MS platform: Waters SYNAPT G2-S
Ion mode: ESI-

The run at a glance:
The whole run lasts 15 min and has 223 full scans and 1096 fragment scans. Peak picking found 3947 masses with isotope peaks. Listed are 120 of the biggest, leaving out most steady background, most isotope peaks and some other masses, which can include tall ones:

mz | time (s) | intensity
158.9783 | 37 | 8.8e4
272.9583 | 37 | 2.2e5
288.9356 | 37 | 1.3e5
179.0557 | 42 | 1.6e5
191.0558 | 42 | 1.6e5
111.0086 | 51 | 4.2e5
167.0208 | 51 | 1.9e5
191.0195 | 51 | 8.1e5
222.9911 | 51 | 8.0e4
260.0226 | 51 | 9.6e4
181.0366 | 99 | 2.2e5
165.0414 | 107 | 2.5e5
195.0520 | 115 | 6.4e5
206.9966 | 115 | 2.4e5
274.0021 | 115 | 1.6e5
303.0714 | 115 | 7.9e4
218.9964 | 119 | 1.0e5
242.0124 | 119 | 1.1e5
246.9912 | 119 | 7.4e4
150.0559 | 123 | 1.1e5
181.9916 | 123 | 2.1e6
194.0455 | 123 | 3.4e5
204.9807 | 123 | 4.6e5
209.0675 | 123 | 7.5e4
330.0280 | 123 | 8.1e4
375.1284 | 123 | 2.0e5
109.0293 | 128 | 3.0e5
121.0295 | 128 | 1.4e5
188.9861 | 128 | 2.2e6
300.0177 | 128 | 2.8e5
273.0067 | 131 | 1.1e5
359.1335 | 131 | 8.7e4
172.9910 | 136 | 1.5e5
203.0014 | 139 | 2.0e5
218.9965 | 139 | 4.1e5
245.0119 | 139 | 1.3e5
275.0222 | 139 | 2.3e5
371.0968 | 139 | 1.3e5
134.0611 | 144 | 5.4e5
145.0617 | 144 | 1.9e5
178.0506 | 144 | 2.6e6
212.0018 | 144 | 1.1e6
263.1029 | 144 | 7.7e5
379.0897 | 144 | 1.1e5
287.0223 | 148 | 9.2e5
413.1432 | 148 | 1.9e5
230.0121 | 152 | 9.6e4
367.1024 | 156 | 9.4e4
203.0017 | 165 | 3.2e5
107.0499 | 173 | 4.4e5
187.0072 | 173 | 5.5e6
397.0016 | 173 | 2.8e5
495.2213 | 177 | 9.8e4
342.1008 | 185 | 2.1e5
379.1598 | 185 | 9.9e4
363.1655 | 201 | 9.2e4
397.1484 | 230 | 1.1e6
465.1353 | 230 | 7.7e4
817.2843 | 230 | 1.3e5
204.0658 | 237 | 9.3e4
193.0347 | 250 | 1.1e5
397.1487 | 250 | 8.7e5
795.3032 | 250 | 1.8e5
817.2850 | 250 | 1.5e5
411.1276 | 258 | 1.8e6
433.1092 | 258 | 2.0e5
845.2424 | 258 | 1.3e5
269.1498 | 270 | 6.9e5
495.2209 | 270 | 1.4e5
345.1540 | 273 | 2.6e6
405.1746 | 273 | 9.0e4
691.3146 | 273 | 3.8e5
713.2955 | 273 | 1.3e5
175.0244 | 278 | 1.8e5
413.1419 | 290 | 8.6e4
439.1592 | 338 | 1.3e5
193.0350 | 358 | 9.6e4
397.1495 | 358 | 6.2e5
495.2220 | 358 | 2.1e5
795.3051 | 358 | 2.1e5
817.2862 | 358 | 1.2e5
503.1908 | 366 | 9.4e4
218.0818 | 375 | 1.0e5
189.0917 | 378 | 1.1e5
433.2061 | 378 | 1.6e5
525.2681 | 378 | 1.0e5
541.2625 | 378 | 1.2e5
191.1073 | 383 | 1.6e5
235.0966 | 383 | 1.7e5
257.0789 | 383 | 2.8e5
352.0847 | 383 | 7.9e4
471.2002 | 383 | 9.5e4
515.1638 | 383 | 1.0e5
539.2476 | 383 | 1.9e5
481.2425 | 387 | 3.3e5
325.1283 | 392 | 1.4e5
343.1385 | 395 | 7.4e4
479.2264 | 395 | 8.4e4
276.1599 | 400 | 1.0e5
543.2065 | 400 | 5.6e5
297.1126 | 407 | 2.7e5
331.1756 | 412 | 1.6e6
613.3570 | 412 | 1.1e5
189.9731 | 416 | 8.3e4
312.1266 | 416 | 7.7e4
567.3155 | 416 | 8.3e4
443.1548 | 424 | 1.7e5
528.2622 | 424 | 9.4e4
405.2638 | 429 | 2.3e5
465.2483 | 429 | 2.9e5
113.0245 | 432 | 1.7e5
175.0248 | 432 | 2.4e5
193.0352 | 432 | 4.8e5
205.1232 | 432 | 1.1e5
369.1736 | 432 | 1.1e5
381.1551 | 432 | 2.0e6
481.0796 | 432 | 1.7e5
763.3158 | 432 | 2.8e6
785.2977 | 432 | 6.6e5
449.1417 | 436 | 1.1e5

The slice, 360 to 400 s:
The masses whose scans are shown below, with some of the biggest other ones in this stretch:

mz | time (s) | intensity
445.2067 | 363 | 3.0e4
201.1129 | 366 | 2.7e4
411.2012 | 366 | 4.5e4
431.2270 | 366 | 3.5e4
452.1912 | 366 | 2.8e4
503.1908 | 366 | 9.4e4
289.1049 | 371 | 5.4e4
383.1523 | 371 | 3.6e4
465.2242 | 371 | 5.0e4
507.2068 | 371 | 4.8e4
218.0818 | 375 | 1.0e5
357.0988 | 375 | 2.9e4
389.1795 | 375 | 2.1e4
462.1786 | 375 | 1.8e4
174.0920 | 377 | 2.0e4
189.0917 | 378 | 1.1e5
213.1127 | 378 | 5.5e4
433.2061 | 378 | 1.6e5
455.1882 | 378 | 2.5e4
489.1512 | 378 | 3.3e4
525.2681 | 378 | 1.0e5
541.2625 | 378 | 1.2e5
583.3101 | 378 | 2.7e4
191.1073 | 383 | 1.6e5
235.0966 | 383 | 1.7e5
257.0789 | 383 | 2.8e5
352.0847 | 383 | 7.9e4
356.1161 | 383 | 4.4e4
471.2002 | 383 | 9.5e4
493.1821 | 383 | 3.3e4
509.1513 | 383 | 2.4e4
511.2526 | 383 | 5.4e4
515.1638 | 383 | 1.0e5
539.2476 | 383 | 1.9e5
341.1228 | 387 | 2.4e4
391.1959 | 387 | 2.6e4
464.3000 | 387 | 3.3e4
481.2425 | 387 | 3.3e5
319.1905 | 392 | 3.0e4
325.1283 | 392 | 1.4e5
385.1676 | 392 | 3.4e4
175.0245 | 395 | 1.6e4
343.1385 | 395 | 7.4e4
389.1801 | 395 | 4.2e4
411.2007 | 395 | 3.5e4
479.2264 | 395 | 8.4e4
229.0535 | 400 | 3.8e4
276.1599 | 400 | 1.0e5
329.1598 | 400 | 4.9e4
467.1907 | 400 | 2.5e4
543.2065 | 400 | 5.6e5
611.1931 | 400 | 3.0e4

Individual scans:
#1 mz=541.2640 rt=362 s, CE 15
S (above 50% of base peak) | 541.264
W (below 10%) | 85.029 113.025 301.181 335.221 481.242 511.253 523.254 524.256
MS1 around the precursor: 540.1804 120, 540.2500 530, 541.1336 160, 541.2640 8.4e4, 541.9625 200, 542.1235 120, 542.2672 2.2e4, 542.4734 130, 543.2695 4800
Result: Best ion formula, uncertain: C27H41O11-. This scan alone may not settle the call. Confidence 0.76.
Peak formulas, by exact mass: 541.264 = C27H41O11- precursor | 523.254 = C27H39O10- loss of H2O | 511.253 = C26H39O10- loss of CH2O | 481.242 = C25H37O9- loss of C2H4O2 | 335.221 = C20H31O4- | 301.181 = C19H25O3- | 113.025 = C5H5O3- | 85.029 = C4H5O2-

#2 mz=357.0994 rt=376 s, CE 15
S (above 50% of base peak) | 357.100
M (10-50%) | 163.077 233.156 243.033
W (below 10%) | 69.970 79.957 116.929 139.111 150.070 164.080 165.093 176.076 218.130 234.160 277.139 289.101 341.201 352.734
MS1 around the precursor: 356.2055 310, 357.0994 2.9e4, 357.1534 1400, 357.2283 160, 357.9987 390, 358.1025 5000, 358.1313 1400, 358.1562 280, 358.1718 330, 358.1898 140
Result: Best ion formula, uncertain: C19H17O7-. Another ion of the same compound would help confirm this.

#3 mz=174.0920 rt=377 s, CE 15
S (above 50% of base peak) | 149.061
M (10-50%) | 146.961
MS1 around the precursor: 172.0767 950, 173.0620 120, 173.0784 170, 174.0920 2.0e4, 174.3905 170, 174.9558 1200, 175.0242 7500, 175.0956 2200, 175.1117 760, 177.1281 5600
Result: The ion is C11H12NO-. This scan alone may not settle the call. Some main peaks are unassigned, so the spectrum may be mixed.

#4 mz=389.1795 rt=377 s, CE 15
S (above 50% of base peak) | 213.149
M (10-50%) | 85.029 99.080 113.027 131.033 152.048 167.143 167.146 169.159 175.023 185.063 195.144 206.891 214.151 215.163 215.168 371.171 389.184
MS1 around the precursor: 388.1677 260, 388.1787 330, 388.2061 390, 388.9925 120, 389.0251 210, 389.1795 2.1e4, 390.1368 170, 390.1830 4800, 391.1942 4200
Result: Best ion formula, uncertain: C18H29O9-. This scan alone may not settle the call.

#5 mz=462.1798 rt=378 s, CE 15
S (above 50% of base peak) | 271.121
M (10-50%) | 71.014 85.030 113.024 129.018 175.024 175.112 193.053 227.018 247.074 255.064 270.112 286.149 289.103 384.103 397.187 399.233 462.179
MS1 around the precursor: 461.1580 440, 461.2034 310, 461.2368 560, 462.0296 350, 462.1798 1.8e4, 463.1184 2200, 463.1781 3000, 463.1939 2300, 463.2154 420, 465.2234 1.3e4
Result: Best ion formula, uncertain: C23H28NO9-. This scan alone may not settle the call. Confidence 0.73.
Peak formulas, by exact mass: 462.179 = C23H28NO9- precursor | 271.121 = C13H19O6- loss of C10H9NO3 | 270.112 = C16H16NO3- loss of C7H12O6 | 175.112 = C12H15O- | 175.024 = C6H7O6- | 113.024 = C5H5O3- | 85.030 = C4H5O2- | 71.014 = C3H3O2-
Structure candidates for C23H29NO9 [M-H]-, most likely first: 13% CN1CCC23c4c5ccc(O)c4OC2C(OC2OC(C(=O)O)C(O)C(O)C2O)CCC3C1C5 | 87% other

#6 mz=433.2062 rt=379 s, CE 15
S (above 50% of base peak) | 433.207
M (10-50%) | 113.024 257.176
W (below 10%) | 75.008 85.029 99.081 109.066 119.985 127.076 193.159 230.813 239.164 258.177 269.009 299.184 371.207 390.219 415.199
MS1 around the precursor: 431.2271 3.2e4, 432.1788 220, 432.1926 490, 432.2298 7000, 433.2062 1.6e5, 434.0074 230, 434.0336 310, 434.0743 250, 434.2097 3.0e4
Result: Ion C20H33O10-, likely [M-H]- of C20H34O10; structure open. Confidence 0.90.
Peak formulas, by exact mass: 433.207 = C20H33O10- precursor | 415.199 = C20H31O9- loss of H2O | 371.207 = C19H31O7- loss of CH2O3 | 257.176 = C14H25O4- loss of C6H8O6 | 239.164 = C14H23O3- loss of C6H10O7 | 193.159 = C13H21O- | 127.076 = C7H11O2- | 113.024 = C5H5O3- | 109.066 = C7H9O- | 99.081 = C6H11O- | 85.029 = C4H5O2- | 75.008 = C2H3O3-

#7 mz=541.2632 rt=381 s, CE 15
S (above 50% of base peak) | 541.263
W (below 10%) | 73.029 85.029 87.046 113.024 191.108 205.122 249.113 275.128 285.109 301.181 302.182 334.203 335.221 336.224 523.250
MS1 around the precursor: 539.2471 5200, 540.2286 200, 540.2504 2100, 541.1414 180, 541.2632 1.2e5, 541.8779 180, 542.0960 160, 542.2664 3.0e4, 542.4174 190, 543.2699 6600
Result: Ion C27H41O11-, likely [M+CH3COO]- of C25H38O9; structure open. Another ion of the same compound would help confirm this. Confidence 0.83.
Peak formulas, by exact mass: 541.263 = C27H41O11- precursor | 335.221 = C20H31O4- | 301.181 = C19H25O3- | 275.128 = C16H19O4- | 249.113 = C14H17O4- | 205.122 = C13H17O2- | 191.108 = C12H15O2- | 113.024 = C5H5O3- | 87.046 = C4H7O2- | 85.029 = C4H5O2- | 73.029 = C3H5O2-

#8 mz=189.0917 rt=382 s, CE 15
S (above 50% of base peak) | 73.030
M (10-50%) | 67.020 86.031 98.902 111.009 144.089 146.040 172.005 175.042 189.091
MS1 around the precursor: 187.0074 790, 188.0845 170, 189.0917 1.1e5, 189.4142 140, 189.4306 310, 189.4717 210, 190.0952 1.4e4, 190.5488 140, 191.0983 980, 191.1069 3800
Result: Best ion formula, uncertain: C12H13O2-. Confidence 0.69.
Peak formulas, by exact mass: 189.091 = C12H13O2- precursor | 73.030 = C3H5O2- loss of C9H8 | 67.020 = C4H3O- loss of C8H10O

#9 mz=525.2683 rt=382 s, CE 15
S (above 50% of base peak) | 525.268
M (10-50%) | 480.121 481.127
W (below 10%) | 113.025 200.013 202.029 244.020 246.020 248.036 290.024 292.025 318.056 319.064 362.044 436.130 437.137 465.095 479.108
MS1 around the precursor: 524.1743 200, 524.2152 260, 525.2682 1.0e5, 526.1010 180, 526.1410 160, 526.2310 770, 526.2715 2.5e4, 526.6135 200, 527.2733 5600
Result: Best ion formula, uncertain: C27H41O10-. This scan alone may not settle the call.

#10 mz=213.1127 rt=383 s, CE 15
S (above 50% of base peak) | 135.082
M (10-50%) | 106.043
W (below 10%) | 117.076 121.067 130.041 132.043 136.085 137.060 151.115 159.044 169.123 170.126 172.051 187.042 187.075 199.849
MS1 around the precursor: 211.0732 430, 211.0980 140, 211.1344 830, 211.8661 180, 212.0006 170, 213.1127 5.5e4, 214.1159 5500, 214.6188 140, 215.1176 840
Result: The ion is C11H17O4-. Confidence 0.97.
Peak formulas, by exact mass: 169.123 = C10H17O2- loss of CO2 | 137.060 = C8H9O2- loss of C3H8O2 | 135.082 = C9H11O- loss of C2H6O3 | 121.067 = C8H9O- loss of C3H8O3

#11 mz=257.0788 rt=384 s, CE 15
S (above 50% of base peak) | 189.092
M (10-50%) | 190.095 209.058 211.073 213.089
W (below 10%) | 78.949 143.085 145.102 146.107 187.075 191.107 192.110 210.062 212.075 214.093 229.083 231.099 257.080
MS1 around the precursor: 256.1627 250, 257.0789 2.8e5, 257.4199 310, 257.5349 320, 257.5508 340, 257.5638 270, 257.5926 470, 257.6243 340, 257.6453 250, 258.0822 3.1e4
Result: Best ion formula, uncertain: C13H14NaO4-. Another ion of the same compound would help confirm this. Confidence 0.61.
Peak formulas, by exact mass: 257.080 = C13H14NaO4- precursor | 213.089 = C12H14NaO2- loss of CO2 | 211.073 = C12H12NaO2- loss of CH2O2 | 209.058 = C12H10NaO2- loss of CH4O2 | 189.092 = C12H13O2- loss of CHNaO2 | 145.102 = C11H13- loss of C2HNaO4

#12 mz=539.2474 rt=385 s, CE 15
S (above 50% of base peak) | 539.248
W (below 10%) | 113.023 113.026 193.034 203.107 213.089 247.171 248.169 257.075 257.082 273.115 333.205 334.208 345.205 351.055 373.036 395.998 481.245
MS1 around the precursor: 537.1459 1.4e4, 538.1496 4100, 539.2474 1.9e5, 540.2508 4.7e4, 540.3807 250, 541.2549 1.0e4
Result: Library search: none. No confident formula.

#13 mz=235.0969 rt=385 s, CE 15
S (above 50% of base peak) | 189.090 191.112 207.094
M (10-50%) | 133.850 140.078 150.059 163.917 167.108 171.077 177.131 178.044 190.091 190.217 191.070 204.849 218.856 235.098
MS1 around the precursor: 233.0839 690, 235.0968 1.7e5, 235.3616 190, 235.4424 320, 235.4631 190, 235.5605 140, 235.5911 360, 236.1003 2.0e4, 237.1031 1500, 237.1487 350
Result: Best ion formula, uncertain: C11H16NaO4-. Another ion of the same compound would help confirm this. Some main peaks are unassigned, so the spectrum may be mixed.

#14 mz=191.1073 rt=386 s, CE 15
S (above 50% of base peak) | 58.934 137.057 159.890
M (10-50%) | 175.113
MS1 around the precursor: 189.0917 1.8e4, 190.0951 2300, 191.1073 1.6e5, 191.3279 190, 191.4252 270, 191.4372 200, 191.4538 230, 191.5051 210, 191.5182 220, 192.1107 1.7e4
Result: Appears at about the same time as scan 7, whose fragments include this mass, so it may be a piece formed before the scan. From this scan alone: Best ion formula, uncertain: C12H15O2-. Some main peaks are unassigned, so the spectrum may be mixed.

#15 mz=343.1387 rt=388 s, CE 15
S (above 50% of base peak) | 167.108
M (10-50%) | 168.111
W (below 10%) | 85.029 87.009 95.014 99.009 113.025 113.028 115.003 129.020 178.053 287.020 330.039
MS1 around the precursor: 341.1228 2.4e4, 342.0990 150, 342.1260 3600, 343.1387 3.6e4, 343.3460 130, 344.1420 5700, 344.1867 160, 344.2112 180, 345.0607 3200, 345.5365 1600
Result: Ion C16H23O8-, likely [M-H]- of C16H24O8; structure open. This scan alone may not settle the call. Confidence 0.93.
Peak formulas, by exact mass: 167.108 = C10H15O2- loss of C6H8O6 | 85.029 = C4H5O2-

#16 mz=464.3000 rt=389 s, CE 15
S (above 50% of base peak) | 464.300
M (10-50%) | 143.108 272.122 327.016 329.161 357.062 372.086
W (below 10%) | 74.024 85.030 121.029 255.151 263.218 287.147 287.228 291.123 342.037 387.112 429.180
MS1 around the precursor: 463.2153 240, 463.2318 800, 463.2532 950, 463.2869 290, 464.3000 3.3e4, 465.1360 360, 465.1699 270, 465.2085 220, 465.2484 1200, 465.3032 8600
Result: Best ion formula, uncertain: C26H42NO6-. This scan alone may not settle the call.

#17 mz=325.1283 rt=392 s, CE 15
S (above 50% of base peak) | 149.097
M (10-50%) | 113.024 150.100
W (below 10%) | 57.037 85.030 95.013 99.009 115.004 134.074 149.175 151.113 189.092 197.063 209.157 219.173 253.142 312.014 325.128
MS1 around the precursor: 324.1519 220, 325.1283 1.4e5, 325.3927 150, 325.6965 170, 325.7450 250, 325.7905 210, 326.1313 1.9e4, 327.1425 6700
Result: Ion C16H21O7-, likely [M-H]- of C16H22O7; structure open. Confidence 0.88. Class: Organooxygen compounds.
Peak formulas, by exact mass: 325.128 = C16H21O7- precursor | 149.097 = C10H13O- loss of C6H8O6 | 113.024 = C5H5O3- | 95.013 = C5H3O2- | 85.030 = C4H5O2-

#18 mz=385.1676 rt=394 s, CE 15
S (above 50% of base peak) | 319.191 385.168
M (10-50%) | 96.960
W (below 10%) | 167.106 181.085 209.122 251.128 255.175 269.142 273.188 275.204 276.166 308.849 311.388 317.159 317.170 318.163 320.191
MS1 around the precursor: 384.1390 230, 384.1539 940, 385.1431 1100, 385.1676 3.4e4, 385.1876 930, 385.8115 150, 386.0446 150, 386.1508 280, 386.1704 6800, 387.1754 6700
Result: Ion C19H29O6S-, likely [M-H]- of C19H30O6S; structure open. Confidence 0.90. Class: Steroids and steroid derivatives. This scan alone may not settle the call.
Peak formulas, by exact mass: 385.168 = C19H29O6S- precursor | 319.191 = C19H27O4- loss of H2O2S | 269.142 = C11H25O5S- loss of C8H4O | 96.960 = HO4S-
Structure candidates for C19H30O6S [M-H]-, most likely first: 9% CC12CCC(OS(=O)(=O)O)CC1=CCC1C2CCC2(C)C(O)C(O)CC12 | 7% CC12CCC3C(CCC4C(O)C(OS(=O)(=O)O)CCC43C)C1CCC2=O | 7% 11-beta-Hydroxyandrosterone-3-sulfate, CC12CC(O)C3C(CCC4CC(OS(=O)(=O)O)CCC43C)C1CCC2=O | 3% CC12CCC(O)CC1=CC(O)C1C2CCC2(C)C(OS(=O)(=O)O)CCC12 | 74% other

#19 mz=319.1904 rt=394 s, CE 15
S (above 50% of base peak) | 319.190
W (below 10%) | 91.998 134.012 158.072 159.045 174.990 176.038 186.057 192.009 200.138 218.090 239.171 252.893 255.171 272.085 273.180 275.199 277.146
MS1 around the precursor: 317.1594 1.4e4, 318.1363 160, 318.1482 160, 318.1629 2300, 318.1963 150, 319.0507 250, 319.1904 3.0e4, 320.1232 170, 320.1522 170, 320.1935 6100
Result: Comes out with scan 18, whose fragments include this mass, so it may be a piece formed before the scan. From this scan alone: Best ion formula, uncertain: C19H27O4-.

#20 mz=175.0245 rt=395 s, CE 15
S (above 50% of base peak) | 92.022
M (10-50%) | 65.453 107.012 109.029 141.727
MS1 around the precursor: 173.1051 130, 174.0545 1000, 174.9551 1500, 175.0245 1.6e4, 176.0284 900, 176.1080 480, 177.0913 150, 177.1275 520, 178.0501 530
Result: The ion is C6H7O6-. This scan alone may not settle the call. Some main peaks are unassigned, so the spectrum may be mixed.

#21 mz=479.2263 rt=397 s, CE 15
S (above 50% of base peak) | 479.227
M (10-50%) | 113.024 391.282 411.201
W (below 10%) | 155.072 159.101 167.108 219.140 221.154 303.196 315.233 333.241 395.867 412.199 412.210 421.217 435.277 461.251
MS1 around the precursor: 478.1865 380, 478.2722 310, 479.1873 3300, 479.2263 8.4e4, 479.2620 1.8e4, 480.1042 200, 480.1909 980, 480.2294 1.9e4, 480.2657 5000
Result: Best ion formula, uncertain: C25H35O9-. This scan alone may not settle the call. Confidence 0.71.
Peak formulas, by exact mass: 479.227 = C25H35O9- precursor | 411.201 = C21H31O8- loss of C4H4O | 333.241 = C21H33O3- loss of C4H2O6 | 315.233 = C21H31O2- loss of C4H4O7 | 303.196 = C19H27O3- loss of C6H8O6 | 221.154 = C14H21O2- | 219.140 = C14H19O2- | 167.108 = C10H15O2- | 155.072 = C8H11O3- | 113.024 = C5H5O3-

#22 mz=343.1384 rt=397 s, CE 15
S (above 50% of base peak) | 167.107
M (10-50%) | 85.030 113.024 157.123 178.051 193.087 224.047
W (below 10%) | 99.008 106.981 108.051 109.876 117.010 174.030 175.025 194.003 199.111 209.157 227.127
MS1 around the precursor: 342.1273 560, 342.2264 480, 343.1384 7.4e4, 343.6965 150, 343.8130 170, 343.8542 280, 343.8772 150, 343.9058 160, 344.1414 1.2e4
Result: Best ion formula, uncertain: C16H23O8-. Confidence 0.58.
Peak formulas, by exact mass: 227.127 = C12H19O4- loss of C4H4O4 | 209.157 = C13H21O2- loss of C3H2O6 | 193.087 = C11H13O3- loss of C5H10O5 | 175.025 = C6H7O6- loss of C10H16O2 | 167.107 = C10H15O2- loss of C6H8O6 | 157.123 = C9H17O2- loss of C7H6O6 | 113.024 = C5H5O3- | 99.008 = C4H3O3- | 85.030 = C4H5O2-

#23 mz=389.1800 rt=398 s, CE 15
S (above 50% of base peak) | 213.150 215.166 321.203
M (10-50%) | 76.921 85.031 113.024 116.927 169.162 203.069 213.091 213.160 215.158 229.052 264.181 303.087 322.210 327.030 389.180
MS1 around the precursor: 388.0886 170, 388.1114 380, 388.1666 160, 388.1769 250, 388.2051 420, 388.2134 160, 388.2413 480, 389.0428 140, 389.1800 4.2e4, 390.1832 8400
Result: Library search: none. No confident formula. Precursor loses C6H8O6 to 213.150.

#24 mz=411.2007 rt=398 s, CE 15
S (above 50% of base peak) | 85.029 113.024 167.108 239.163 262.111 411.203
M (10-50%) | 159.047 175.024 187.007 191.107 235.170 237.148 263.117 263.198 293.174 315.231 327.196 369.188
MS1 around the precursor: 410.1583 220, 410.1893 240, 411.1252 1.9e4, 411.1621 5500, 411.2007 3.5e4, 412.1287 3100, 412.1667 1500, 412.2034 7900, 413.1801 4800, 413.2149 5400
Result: Comes out with scan 21, whose fragments include this mass, so it may be a piece formed before the scan. Without that clue: Best ion formula, uncertain: C21H31O8-. Another ion of the same compound would help confirm this. Confidence 0.53.
Peak formulas, by exact mass: 411.203 = C21H31O8- precursor | 293.174 = C17H25O4- loss of C4H6O4 | 237.148 = C14H21O3- loss of C7H10O5 | 235.170 = C15H23O2- loss of C6H8O6 | 191.107 = C12H15O2- | 175.024 = C6H7O6- | 167.108 = C10H15O2- | 159.047 = C10H7O2- | 113.024 = C5H5O3- | 85.029 = C4H5O2-

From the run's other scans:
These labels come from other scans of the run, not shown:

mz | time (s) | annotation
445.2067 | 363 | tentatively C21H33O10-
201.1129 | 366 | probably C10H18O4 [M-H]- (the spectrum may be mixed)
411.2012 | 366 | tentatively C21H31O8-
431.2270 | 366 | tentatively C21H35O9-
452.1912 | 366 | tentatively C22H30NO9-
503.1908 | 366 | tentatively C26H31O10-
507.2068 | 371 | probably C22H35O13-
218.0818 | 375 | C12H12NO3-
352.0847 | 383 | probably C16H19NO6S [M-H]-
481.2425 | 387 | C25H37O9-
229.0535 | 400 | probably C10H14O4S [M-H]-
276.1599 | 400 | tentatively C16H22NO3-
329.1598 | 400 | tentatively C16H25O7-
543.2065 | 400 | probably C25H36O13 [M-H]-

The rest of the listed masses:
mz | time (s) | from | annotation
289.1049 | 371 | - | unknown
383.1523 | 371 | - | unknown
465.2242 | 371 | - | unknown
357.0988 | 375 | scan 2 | tentatively C19H17O7-
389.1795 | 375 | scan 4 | tentatively C18H29O9-
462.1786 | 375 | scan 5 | tentatively C23H28NO9-
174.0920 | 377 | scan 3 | probably C11H12NO- (the spectrum may be mixed)
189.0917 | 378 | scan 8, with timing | C12H13O2-, probably an in-source fragment of the molecule that gives 257.0789 (tentatively C13H14NaO4-)
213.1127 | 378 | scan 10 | C11H17O4-
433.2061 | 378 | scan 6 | probably C20H34O10 [M-H]-
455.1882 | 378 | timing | probably [M+Na-2H]- of the molecule that gives 433.2061 (C20H34O10)
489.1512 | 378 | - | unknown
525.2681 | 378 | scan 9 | tentatively C27H41O10-
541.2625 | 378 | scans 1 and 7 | probably C25H38O9 [M+CH3COO]-
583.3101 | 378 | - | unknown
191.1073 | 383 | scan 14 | tentatively C12H15O2- (the spectrum may be mixed)
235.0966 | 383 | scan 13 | tentatively C11H16NaO4- (the spectrum may be mixed)
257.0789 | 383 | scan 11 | tentatively C13H14NaO4-
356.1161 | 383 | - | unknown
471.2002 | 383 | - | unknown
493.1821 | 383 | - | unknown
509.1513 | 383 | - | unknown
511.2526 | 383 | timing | probably an in-source fragment of the molecule that gives 541.2625 (C25H38O9)
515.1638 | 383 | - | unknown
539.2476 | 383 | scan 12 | unknown
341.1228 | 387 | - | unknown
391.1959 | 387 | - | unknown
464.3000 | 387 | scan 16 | tentatively C26H42NO6-
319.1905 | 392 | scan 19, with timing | C19H27O4-, probably an in-source fragment of the molecule that gives 385.1676 (C19H30O6S)
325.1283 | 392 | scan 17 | probably C16H22O7 [M-H]-
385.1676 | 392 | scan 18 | probably C19H30O6S [M-H]-
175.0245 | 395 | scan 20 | probably C6H7O6- (the spectrum may be mixed)
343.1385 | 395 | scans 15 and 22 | probably C16H24O8 [M-H]-
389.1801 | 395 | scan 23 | unknown
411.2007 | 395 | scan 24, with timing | C21H31O8-, probably an in-source fragment of the molecule that gives 479.2264 (tentatively C25H35O9-)
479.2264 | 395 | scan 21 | tentatively C25H35O9-
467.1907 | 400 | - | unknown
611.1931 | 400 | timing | probably [M-H+HCOONa]- of the molecule that gives 543.2065 (C25H36O13)

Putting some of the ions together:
- At 378 s, 2 masses probably come from one molecule, C20H34O10: 433.2061 [M-H]- and 455.1882 [M+Na-2H]-.
- At 378 s, 2 masses probably come from one molecule, C25H38O9: 541.2625 [M+CH3COO]- and 511.2526 fragment.
- At 392 s, 2 masses probably come from one molecule, C19H30O6S: 385.1676 [M-H]- and 319.1905 fragment.
- At 400 s, 2 masses probably come from one molecule, C25H36O13: 543.2065 [M-H]- and 611.1931 [M-H+HCOONa]-.